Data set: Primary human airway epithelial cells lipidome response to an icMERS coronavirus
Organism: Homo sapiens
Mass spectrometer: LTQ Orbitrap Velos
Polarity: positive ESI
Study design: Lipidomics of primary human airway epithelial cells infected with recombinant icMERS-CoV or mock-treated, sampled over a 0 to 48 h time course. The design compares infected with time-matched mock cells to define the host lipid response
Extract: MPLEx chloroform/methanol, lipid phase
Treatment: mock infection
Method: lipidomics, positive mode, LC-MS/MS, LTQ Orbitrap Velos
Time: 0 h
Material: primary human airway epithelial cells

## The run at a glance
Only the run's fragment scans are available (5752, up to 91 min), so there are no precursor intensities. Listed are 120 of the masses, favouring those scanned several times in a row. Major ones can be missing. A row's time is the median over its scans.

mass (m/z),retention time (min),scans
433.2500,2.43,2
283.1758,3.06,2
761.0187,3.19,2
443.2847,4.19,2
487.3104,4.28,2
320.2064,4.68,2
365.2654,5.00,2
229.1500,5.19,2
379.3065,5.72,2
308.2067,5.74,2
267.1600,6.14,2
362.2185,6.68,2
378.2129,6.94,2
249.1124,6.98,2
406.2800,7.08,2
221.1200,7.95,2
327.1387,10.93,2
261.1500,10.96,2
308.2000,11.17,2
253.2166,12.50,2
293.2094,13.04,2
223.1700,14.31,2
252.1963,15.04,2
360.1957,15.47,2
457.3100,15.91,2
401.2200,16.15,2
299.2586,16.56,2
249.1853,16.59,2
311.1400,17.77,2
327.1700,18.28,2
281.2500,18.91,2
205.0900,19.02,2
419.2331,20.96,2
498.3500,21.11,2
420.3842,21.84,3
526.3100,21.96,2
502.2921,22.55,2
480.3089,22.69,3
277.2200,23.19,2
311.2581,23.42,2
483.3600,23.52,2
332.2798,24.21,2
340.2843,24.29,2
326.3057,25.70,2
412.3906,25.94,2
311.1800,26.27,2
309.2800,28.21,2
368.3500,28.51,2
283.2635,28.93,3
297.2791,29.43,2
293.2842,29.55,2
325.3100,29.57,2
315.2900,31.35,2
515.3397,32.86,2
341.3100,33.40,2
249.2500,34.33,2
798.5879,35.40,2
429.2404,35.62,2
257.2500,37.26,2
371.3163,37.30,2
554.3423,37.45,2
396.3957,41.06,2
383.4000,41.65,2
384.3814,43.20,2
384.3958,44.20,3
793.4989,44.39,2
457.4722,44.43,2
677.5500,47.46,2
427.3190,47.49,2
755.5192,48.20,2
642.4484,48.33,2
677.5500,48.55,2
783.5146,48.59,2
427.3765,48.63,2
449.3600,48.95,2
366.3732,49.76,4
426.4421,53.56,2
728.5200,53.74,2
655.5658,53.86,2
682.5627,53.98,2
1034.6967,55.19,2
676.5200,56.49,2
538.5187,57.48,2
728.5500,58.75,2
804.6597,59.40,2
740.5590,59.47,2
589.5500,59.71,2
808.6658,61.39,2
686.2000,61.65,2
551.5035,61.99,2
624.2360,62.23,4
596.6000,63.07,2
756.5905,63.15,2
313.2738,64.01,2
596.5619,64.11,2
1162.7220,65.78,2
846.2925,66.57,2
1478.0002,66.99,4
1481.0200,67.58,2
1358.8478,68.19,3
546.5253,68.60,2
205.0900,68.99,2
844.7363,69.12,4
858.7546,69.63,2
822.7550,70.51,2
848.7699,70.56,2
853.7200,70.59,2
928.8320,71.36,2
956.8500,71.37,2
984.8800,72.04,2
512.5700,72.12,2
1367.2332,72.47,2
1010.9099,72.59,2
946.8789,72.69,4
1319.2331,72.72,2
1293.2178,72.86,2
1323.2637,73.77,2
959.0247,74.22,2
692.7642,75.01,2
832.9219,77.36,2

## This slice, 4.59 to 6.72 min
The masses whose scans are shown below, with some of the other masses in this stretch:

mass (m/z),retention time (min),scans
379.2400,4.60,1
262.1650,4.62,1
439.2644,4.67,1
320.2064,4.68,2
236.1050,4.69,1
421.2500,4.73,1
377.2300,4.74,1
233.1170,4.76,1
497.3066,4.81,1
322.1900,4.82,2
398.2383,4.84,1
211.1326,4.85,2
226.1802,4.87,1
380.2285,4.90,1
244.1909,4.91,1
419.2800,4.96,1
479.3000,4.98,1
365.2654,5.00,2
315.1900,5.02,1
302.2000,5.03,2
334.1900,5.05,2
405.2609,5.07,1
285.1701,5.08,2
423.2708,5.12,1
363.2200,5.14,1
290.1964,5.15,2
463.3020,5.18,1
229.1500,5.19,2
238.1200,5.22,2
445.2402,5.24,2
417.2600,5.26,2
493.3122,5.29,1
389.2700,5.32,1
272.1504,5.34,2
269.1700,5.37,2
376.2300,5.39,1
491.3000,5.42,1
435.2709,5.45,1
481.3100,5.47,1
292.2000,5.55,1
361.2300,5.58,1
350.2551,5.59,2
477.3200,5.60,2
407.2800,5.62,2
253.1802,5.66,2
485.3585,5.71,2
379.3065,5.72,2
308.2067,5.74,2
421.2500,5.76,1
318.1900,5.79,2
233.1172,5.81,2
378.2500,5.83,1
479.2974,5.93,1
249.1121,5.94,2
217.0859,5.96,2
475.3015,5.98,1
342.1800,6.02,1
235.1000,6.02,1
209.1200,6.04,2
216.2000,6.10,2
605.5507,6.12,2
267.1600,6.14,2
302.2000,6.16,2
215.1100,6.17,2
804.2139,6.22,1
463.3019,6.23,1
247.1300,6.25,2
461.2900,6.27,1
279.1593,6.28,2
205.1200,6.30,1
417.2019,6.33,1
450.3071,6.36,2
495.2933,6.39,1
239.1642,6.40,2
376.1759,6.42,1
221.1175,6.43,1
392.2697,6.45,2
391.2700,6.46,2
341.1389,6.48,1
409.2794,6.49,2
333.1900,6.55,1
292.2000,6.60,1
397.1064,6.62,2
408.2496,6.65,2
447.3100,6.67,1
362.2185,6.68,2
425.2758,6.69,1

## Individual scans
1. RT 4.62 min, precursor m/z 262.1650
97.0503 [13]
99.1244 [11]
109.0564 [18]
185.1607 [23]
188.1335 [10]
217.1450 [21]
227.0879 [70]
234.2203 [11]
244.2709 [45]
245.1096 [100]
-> Mass differences fit CH3NO to 217.1450. Low-mass fragments fit 97.0503 C3H5N4+. Formula: undetermined. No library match.

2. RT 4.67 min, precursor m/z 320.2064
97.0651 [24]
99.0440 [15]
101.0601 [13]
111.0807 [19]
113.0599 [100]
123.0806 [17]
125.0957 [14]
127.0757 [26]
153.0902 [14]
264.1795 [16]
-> Ion C15H30NO6+, likely [M+NH4]+ of C15H26O6; structure open. Confidence 0.72.
Peaks: 264.1795 = C12H26NO5+ (loss of C3H4O) | 127.0757 = C7H11O2+ (loss of C8H19NO4) | 125.0957 = C8H13O+ (loss of C7H17NO5) | 123.0806 = C8H11O+ | 113.0599 = C6H9O2+ | 111.0807 = C7H11O+ | 101.0601 = C5H9O2+ | 99.0440 = C5H7O2+ | 97.0651 = C6H9O+

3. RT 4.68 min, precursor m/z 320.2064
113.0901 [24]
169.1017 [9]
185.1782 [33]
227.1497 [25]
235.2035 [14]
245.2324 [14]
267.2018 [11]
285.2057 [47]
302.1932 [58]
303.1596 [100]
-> Tentative composition C15H30NO6+. A better scan would help confirm this. Much of the strong signal is not assigned to this ion.

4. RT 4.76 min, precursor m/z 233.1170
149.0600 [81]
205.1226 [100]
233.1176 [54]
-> [M+H-H2O]+ of C14H18O4; a weak lead is 5-(4-ethoxyphenyl)-3-methyl-5-oxopentanoic acid, CCOc1ccc(C(=O)CC(C)CC(=O)O)cc1 or something close to it. Confidence 0.52. Likely class: Organooxygen compounds.
Chance of each structure for C14H18O4 [M+H-H2O]+: 0.39 5-(4-ethoxyphenyl)-3-methyl-5-oxopentanoic acid, CCOc1ccc(C(=O)CC(C)CC(=O)O)cc1 | 0.61 none of these
Peaks: 233.1176 = C14H17O3+ precursor | 205.1226 = C13H17O2+ (loss of CO) | 149.0600 = C9H9O2+ (loss of C5H8O)

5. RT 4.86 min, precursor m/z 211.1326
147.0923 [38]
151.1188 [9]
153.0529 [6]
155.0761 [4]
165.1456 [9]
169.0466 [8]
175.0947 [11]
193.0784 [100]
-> Ion formula C12H19O3+; adduct and structure open. A better scan would help confirm this. Much of the strong signal is not assigned to this ion.

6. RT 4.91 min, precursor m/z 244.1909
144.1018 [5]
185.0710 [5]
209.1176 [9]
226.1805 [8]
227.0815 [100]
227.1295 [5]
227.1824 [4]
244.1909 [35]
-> Tentative composition C13H26NO3+. A better scan would help confirm this.

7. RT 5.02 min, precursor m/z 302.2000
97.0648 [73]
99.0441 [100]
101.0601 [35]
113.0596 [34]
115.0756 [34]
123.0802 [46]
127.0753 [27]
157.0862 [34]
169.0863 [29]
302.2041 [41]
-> Low-mass fragments fit 101.0601 C5H9O2+. Formula: undetermined. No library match.

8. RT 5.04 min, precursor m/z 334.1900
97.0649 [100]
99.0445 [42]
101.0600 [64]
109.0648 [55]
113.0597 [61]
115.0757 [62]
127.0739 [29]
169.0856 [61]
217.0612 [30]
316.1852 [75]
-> Low-mass fragments fit 115.0757 C6H11O2+, 99.0445 C5H7O2+. Formula: undetermined. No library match.

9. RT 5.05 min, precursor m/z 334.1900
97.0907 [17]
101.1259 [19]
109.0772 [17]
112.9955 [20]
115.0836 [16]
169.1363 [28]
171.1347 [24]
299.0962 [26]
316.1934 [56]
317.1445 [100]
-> Formula: undetermined. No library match.

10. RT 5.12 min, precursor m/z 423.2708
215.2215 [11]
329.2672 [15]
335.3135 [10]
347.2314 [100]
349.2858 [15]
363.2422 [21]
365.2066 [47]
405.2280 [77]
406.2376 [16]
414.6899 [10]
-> Tentative composition C22H40NaO6+. Another ion of the same compound would help confirm this. Much of the strong signal is not assigned to this ion.

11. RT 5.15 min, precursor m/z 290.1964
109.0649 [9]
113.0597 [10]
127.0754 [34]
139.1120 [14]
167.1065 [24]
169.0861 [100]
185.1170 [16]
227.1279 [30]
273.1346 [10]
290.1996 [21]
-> Tentative composition C14H28NO5+.

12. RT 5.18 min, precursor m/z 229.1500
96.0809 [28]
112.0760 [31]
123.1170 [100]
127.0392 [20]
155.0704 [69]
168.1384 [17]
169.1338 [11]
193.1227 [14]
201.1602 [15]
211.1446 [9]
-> Low-mass fragments fit 96.0809 C6H10N+. Formula: undetermined. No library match.

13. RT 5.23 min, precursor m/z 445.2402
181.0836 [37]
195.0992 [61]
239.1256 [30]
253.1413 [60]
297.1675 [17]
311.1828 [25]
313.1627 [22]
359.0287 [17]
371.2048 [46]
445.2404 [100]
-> Tentative composition C20H38NaO9+. Confidence 0.69.
Peaks: 445.2404 = C20H38NaO9+ precursor | 371.2048 = C17H32NaO7+ (loss of C3H6O2) | 313.1627 = C14H26NaO6+ (loss of C6H12O3) | 311.1828 = C15H28NaO5+ (loss of C5H10O4) | 297.1675 = C14H26NaO5+ (loss of C6H12O4) | 253.1413 = C12H22NaO4+ (loss of C8H16O5) | 239.1256 = C11H20NaO4+ | 195.0992 = C9H16NaO3+ | 181.0836 = C8H14NaO3+

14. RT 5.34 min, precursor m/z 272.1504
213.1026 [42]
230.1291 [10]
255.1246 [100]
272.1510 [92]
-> Ion C14H18N5O+, likely [M+H]+ of C14H17N5O; structure open. Confidence 0.94.
Peaks: 272.1510 = C14H18N5O+ precursor | 255.1246 = C14H15N4O+ (loss of NH3) | 230.1291 = C13H16N3O+ (loss of CH2N2) | 213.1026 = C13H13N2O+ (loss of CH5N3)

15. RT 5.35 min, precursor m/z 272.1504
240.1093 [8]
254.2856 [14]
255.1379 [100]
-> Ion formula C14H18N5O+; adduct and structure open. A better scan would help confirm this. Much of the strong signal is not assigned to this ion.

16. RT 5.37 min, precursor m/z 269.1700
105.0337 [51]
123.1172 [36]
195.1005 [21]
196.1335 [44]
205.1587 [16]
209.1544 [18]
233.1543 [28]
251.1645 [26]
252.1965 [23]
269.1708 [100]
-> Low-mass fragments fit 123.1172 C9H15+. Formula: undetermined. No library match.

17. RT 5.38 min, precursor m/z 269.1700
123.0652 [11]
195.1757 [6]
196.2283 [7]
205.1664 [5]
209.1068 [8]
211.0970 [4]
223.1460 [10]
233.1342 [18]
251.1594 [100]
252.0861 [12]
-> Mass differences fit H2O to 251.1594. Ranked ion formulas (unconfirmed): C10H25N2O6+ 0.20. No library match.

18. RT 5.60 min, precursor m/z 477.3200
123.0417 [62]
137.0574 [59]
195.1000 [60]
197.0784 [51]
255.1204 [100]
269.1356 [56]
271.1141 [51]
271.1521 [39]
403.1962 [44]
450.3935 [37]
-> Formula: undetermined. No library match.

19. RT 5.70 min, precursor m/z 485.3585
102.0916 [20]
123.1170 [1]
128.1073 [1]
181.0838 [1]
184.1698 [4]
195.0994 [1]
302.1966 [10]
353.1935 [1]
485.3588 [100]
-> Ion C26H49N2O6+, likely [M+H]+ of C26H48N2O6; structure open. Confidence 0.95.
Chance of each structure for C26H48N2O6 [M+H]+: 0.49 CC1(C)CC(OC(=O)CCC(=O)OC2CC(C)(C)N(CCO)C(C)(C)C2)CC(C)(C)N1CCO | 0.08 CCON1C(C)(C)CC(OC(=O)CCC(=O)OC2CC(C)(C)N(OCC)C(C)(C)C2)CC1(C)C | 0.43 none of these
Peaks: 485.3588 = C26H49N2O6+ precursor | 302.1966 = C15H28NO5+ (loss of C11H21NO) | 184.1698 = C11H22NO+ | 128.1073 = C7H14NO+ | 123.1170 = C9H15+ | 102.0916 = C5H12NO+

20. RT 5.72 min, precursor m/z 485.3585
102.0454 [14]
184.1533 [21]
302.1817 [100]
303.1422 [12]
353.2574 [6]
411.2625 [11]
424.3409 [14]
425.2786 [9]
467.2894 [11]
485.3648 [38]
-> Ion formula C26H49N2O6+; adduct and structure open. A better scan would help confirm this.

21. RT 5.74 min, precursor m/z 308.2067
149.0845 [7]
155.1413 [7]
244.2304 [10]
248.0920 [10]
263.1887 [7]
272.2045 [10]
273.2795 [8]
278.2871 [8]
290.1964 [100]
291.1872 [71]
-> Mass differences fit H2O to 290.1964. Formula: undetermined. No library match.

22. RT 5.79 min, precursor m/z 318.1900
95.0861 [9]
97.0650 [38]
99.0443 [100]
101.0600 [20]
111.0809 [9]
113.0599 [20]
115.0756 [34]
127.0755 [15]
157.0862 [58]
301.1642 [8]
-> Ion C15H28NO6+, likely [M+NH4]+ of C15H24O6; structure open. Confidence 0.91.
Peaks: 301.1642 = C15H25O6+ (loss of NH3) | 157.0862 = C8H13O3+ (loss of C7H15NO3) | 127.0755 = C7H11O2+ (loss of C8H17NO4) | 115.0756 = C6H11O2+ | 113.0599 = C6H9O2+ | 111.0809 = C7H11O+ | 101.0600 = C5H9O2+ | 99.0443 = C5H7O2+ | 97.0650 = C6H9O+ | 95.0861 = C7H11+

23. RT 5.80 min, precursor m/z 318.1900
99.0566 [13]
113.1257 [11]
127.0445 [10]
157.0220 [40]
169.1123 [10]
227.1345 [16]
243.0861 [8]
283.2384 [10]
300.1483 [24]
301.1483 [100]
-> Ion formula C15H28NO6+; adduct and structure open. A better scan would help confirm this. Much of the strong signal is not assigned to this ion.

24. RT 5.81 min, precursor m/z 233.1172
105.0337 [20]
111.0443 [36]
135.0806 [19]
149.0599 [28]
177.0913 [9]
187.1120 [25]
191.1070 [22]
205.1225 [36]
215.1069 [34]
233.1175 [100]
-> Ion formula C14H17O3+; adduct and structure open. Confidence 0.99.
Peaks: 233.1175 = C14H17O3+ precursor | 215.1069 = C14H15O2+ (loss of H2O) | 205.1225 = C13H17O2+ (loss of CO) | 191.1070 = C12H15O2+ (loss of C2H2O) | 187.1120 = C13H15O+ (loss of CH2O2) | 177.0913 = C11H13O2+ (loss of C3H4O) | 149.0599 = C9H9O2+ (loss of C5H8O) | 135.0806 = C9H11O+ (loss of C5H6O2) | 111.0443 = C6H7O2+ (loss of C8H10O) | 105.0337 = C7H5O+ (loss of C7H12O2)

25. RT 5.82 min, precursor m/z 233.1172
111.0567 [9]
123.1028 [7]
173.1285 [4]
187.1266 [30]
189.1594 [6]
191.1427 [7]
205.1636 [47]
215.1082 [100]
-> Tentative composition C14H17O3+. Confidence 0.79.
Peaks: 215.1082 = C14H15O2+ (loss of H2O)

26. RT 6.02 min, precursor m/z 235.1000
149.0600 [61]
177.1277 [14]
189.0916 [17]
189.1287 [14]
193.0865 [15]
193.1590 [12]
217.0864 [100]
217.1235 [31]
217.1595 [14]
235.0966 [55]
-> Formula: undetermined. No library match.

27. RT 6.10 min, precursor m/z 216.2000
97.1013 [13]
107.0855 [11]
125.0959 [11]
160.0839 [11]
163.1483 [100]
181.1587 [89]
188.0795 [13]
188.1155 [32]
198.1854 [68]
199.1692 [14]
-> Formula: undetermined. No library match.

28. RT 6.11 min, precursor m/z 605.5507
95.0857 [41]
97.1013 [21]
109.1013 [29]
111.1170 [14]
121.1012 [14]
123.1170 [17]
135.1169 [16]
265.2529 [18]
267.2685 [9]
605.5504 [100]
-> Ion C39H73O4+, likely [M+H-H2O]+ of C39H74O5; structure open. Confidence 0.94.
Peaks: 605.5504 = C39H73O4+ precursor | 267.2685 = C18H35O+ | 265.2529 = C18H33O+ | 135.1169 = C10H15+ | 123.1170 = C9H15+ | 121.1012 = C9H13+ | 111.1170 = C8H15+ | 109.1013 = C8H13+ | 97.1013 = C7H13+ | 95.0857 = C7H11+

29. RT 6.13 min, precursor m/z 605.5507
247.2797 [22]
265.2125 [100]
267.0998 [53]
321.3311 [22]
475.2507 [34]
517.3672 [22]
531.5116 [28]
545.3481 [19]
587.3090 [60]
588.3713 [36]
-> Ion formula C39H73O4+; adduct and structure open. A better scan would help confirm this.

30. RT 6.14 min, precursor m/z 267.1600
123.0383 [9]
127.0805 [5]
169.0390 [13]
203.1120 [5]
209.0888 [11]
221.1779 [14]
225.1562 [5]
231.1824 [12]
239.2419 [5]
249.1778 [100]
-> Ion formula C15H23O4+; adduct and structure open. A better scan would help confirm this. Much of the strong signal is not assigned to this ion.

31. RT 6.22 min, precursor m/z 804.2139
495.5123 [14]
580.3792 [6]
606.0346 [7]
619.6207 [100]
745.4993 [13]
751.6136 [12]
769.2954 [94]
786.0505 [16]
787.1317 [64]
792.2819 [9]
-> Tentative composition C40H38NO17+. Another ion of the same compound would help confirm this. Much of the strong signal is not assigned to this ion.

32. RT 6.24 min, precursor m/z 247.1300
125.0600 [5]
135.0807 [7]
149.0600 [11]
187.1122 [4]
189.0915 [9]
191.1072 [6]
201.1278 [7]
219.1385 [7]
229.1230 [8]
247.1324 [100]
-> Tentative composition C15H19O3+. Confidence 0.89.
Peaks: 247.1324 = C15H19O3+ precursor | 229.1230 = C15H17O2+ (loss of H2O) | 219.1385 = C14H19O2+ (loss of CO) | 201.1278 = C14H17O+ (loss of CH2O2) | 191.1072 = C12H15O2+ (loss of C3H4O) | 189.0915 = C12H13O2+ (loss of C3H6O) | 187.1122 = C13H15O+ (loss of C2H4O2) | 149.0600 = C9H9O2+ (loss of C6H10O) | 135.0807 = C9H11O+ (loss of C6H8O2) | 125.0600 = C7H9O2+ (loss of C8H10O)

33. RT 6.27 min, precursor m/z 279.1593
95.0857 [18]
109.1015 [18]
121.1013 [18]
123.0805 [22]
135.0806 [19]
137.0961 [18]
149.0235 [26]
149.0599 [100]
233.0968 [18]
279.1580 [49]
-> Ion formula C16H23O4+; adduct and structure open. Confidence 0.99.
Peaks: 279.1580 = C16H23O4+ precursor | 149.0599 = C9H9O2+ (loss of C7H14O2) | 149.0235 = C8H5O3+ (loss of C8H18O) | 137.0961 = C9H13O+ (loss of C7H10O3) | 135.0806 = C9H11O+ (loss of C7H12O3) | 123.0805 = C8H11O+ (loss of C8H12O3) | 121.1013 = C9H13+ (loss of C7H10O4) | 109.1015 = C8H13+ (loss of C8H10O4) | 95.0857 = C7H11+ (loss of C9H12O4)

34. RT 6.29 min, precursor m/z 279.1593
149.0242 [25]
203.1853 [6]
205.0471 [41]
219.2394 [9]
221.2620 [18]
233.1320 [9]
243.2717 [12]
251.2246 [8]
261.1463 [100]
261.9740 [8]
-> Tentative composition C16H23O4+.

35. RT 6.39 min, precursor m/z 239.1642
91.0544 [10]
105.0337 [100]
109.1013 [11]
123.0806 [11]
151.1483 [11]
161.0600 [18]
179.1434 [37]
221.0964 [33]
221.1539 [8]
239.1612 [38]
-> Ion formula C14H23O3+; adduct and structure open. Confidence 0.99.
Peaks: 221.1539 = C14H21O2+ (loss of H2O) | 179.1434 = C12H19O+ (loss of C2H4O2) | 151.1483 = C11H19+ (loss of C3H4O3) | 123.0806 = C8H11O+ (loss of C6H12O2) | 109.1013 = C8H13+ (loss of C6H10O3) | 105.0337 = C7H5O+ | 91.0544 = C7H7+ (loss of C7H16O3)

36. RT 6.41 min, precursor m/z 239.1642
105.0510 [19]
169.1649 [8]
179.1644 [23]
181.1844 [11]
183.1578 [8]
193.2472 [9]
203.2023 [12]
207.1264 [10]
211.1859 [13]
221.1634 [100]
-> Ion formula C14H23O3+; adduct and structure open. A better scan would help confirm this. Much of the strong signal is not assigned to this ion.

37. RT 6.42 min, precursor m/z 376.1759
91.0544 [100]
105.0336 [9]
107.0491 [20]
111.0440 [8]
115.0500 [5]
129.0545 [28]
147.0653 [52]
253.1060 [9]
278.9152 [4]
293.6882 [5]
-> Ion C20H26NO6+, likely [M+NH4]+ of C20H22O6; structure open. Confidence 0.81.
Chance of each structure for C20H22O6 [M+NH4]+: 0.13 OCC(O)C1OC(c2ccccc2)OC2COC(c3ccccc3)OC21 | 0.08 OC1COC(c2ccccc2)OC1C(O)C1COC(c2ccccc2)O1 | 0.08 OCC1OC(c2ccccc2)OC2C(CO)OC(c3ccccc3)OC12 | 0.07 OC(C1COC(c2ccccc2)O1)C(O)C1COC(c2ccccc2)O1 | 0.05 OC1COC(c2ccccc2)OC(C2COC(c3ccccc3)O2)C1O | 0.59 none of these
Peaks: 147.0653 = C6H11O4+ | 129.0545 = C6H9O3+ | 111.0440 = C6H7O2+ | 107.0491 = C7H7O+ | 105.0336 = C7H5O+ | 91.0544 = C7H7+

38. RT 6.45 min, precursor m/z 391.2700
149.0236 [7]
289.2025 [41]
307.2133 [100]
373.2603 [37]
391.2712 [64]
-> Ion C21H35N4O3+, likely [M+H]+ of C21H34N4O3; structure open. Confidence 0.93.
Chance of each structure for C21H34N4O3 [M+H]+: 0.13 CCCCC(=O)Nc1cc(NC(=O)CCCC)c(NC(=O)CCCC)cc1N (in silico) | 0.05 CC(C)(C)C(=O)Nc1cc(NC(=O)C(C)(C)C)c(NC(=O)C(C)(C)C)cc1N (in silico) | 0.82 none of these
Peaks: 391.2712 = C21H35N4O3+ precursor | 373.2603 = C21H33N4O2+ (loss of H2O) | 307.2133 = C16H27N4O2+ (loss of C5H8O) | 289.2025 = C16H25N4O+ (loss of C5H10O2) | 149.0236 = C8H5O3+

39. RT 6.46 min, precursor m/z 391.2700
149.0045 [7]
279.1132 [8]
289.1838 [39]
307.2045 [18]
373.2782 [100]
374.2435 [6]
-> Ion formula C21H35N4O3+; adduct and structure open. A better scan would help confirm this. Much of the strong signal is not assigned to this ion.

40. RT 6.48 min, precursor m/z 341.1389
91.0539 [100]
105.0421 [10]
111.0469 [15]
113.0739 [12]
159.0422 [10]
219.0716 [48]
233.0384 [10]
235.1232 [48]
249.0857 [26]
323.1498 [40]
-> Ion C20H21O5+, likely [M+H]+ of C20H20O5; structure open. Much of the strong signal is not assigned to this ion.

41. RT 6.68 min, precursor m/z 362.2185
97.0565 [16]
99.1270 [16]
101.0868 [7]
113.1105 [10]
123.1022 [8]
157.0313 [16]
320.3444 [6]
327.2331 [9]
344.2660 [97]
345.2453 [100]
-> Ion formula C17H32NO7+; adduct and structure open. A better scan would help confirm this. Much of the strong signal is not assigned to this ion.

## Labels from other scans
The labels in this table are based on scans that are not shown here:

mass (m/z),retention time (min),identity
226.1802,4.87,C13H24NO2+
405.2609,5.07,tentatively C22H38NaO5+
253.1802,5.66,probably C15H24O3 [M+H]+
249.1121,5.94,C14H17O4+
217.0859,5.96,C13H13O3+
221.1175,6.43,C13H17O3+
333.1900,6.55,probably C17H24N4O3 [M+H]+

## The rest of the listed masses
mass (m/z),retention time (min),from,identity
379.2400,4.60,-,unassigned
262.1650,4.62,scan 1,unassigned
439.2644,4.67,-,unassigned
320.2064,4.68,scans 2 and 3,probably C15H26O6 [M+NH4]+
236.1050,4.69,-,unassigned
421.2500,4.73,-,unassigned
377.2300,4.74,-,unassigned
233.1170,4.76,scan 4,"tentatively 5-(4-ethoxyphenyl)-3-methyl-5-oxopentanoic acid or an isomer, C14H18O4 [M+H-H2O]+"
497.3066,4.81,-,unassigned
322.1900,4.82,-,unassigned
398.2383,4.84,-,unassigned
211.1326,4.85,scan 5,probably C12H19O3+ (the spectrum may be mixed)
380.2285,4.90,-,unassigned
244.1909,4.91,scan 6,tentatively C13H26NO3+
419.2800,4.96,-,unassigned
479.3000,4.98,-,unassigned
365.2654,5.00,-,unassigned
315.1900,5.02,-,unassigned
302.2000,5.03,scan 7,unassigned
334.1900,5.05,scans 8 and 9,unassigned
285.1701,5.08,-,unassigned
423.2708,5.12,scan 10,tentatively C22H40NaO6+ (the spectrum may be mixed)
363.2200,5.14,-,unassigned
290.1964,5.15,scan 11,tentatively C14H28NO5+
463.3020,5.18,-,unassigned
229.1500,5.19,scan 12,unassigned
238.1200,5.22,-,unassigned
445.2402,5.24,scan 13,tentatively C20H38NaO9+
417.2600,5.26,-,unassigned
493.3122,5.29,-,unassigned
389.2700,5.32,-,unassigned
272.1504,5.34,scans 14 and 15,probably C14H17N5O [M+H]+
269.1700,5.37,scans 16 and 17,unassigned
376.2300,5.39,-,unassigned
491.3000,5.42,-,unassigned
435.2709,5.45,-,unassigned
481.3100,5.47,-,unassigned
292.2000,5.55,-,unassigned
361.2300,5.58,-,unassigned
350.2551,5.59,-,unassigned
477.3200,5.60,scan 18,unassigned
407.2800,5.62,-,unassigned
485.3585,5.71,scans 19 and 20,probably C26H48N2O6 [M+H]+
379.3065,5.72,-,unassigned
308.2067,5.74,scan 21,unassigned
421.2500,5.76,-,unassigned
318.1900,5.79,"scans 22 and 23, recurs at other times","probably C15H24O6 [M+NH4]+ (perhaps background, or a peak's tail)"
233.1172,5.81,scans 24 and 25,C14H17O3+
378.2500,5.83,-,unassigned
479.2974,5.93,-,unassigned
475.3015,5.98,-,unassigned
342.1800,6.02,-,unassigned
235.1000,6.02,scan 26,unassigned
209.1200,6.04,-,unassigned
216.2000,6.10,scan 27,unassigned
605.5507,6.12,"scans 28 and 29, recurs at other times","probably C39H74O5 [M+H-H2O]+ (perhaps background, or a peak's tail)"
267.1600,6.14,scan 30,probably C15H23O4+ (the spectrum may be mixed)
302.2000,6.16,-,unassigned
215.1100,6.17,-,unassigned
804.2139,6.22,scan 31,tentatively C40H38NO17+ (the spectrum may be mixed)
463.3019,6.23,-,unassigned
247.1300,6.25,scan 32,tentatively C15H19O3+
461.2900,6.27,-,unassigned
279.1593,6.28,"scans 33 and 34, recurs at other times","C16H23O4+ (perhaps background, or a peak's tail)"
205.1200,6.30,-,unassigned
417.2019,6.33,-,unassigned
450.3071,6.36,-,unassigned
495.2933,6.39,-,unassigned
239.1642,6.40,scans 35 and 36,C14H23O3+
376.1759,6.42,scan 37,probably C20H22O6 [M+NH4]+
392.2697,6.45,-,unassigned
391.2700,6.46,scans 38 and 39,probably C21H34N4O3 [M+H]+
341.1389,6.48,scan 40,probably C20H20O5 [M+H]+ (the spectrum may be mixed)
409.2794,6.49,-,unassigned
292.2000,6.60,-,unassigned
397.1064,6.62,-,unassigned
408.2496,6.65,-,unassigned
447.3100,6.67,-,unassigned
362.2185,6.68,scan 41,probably C17H32NO7+ (the spectrum may be mixed)
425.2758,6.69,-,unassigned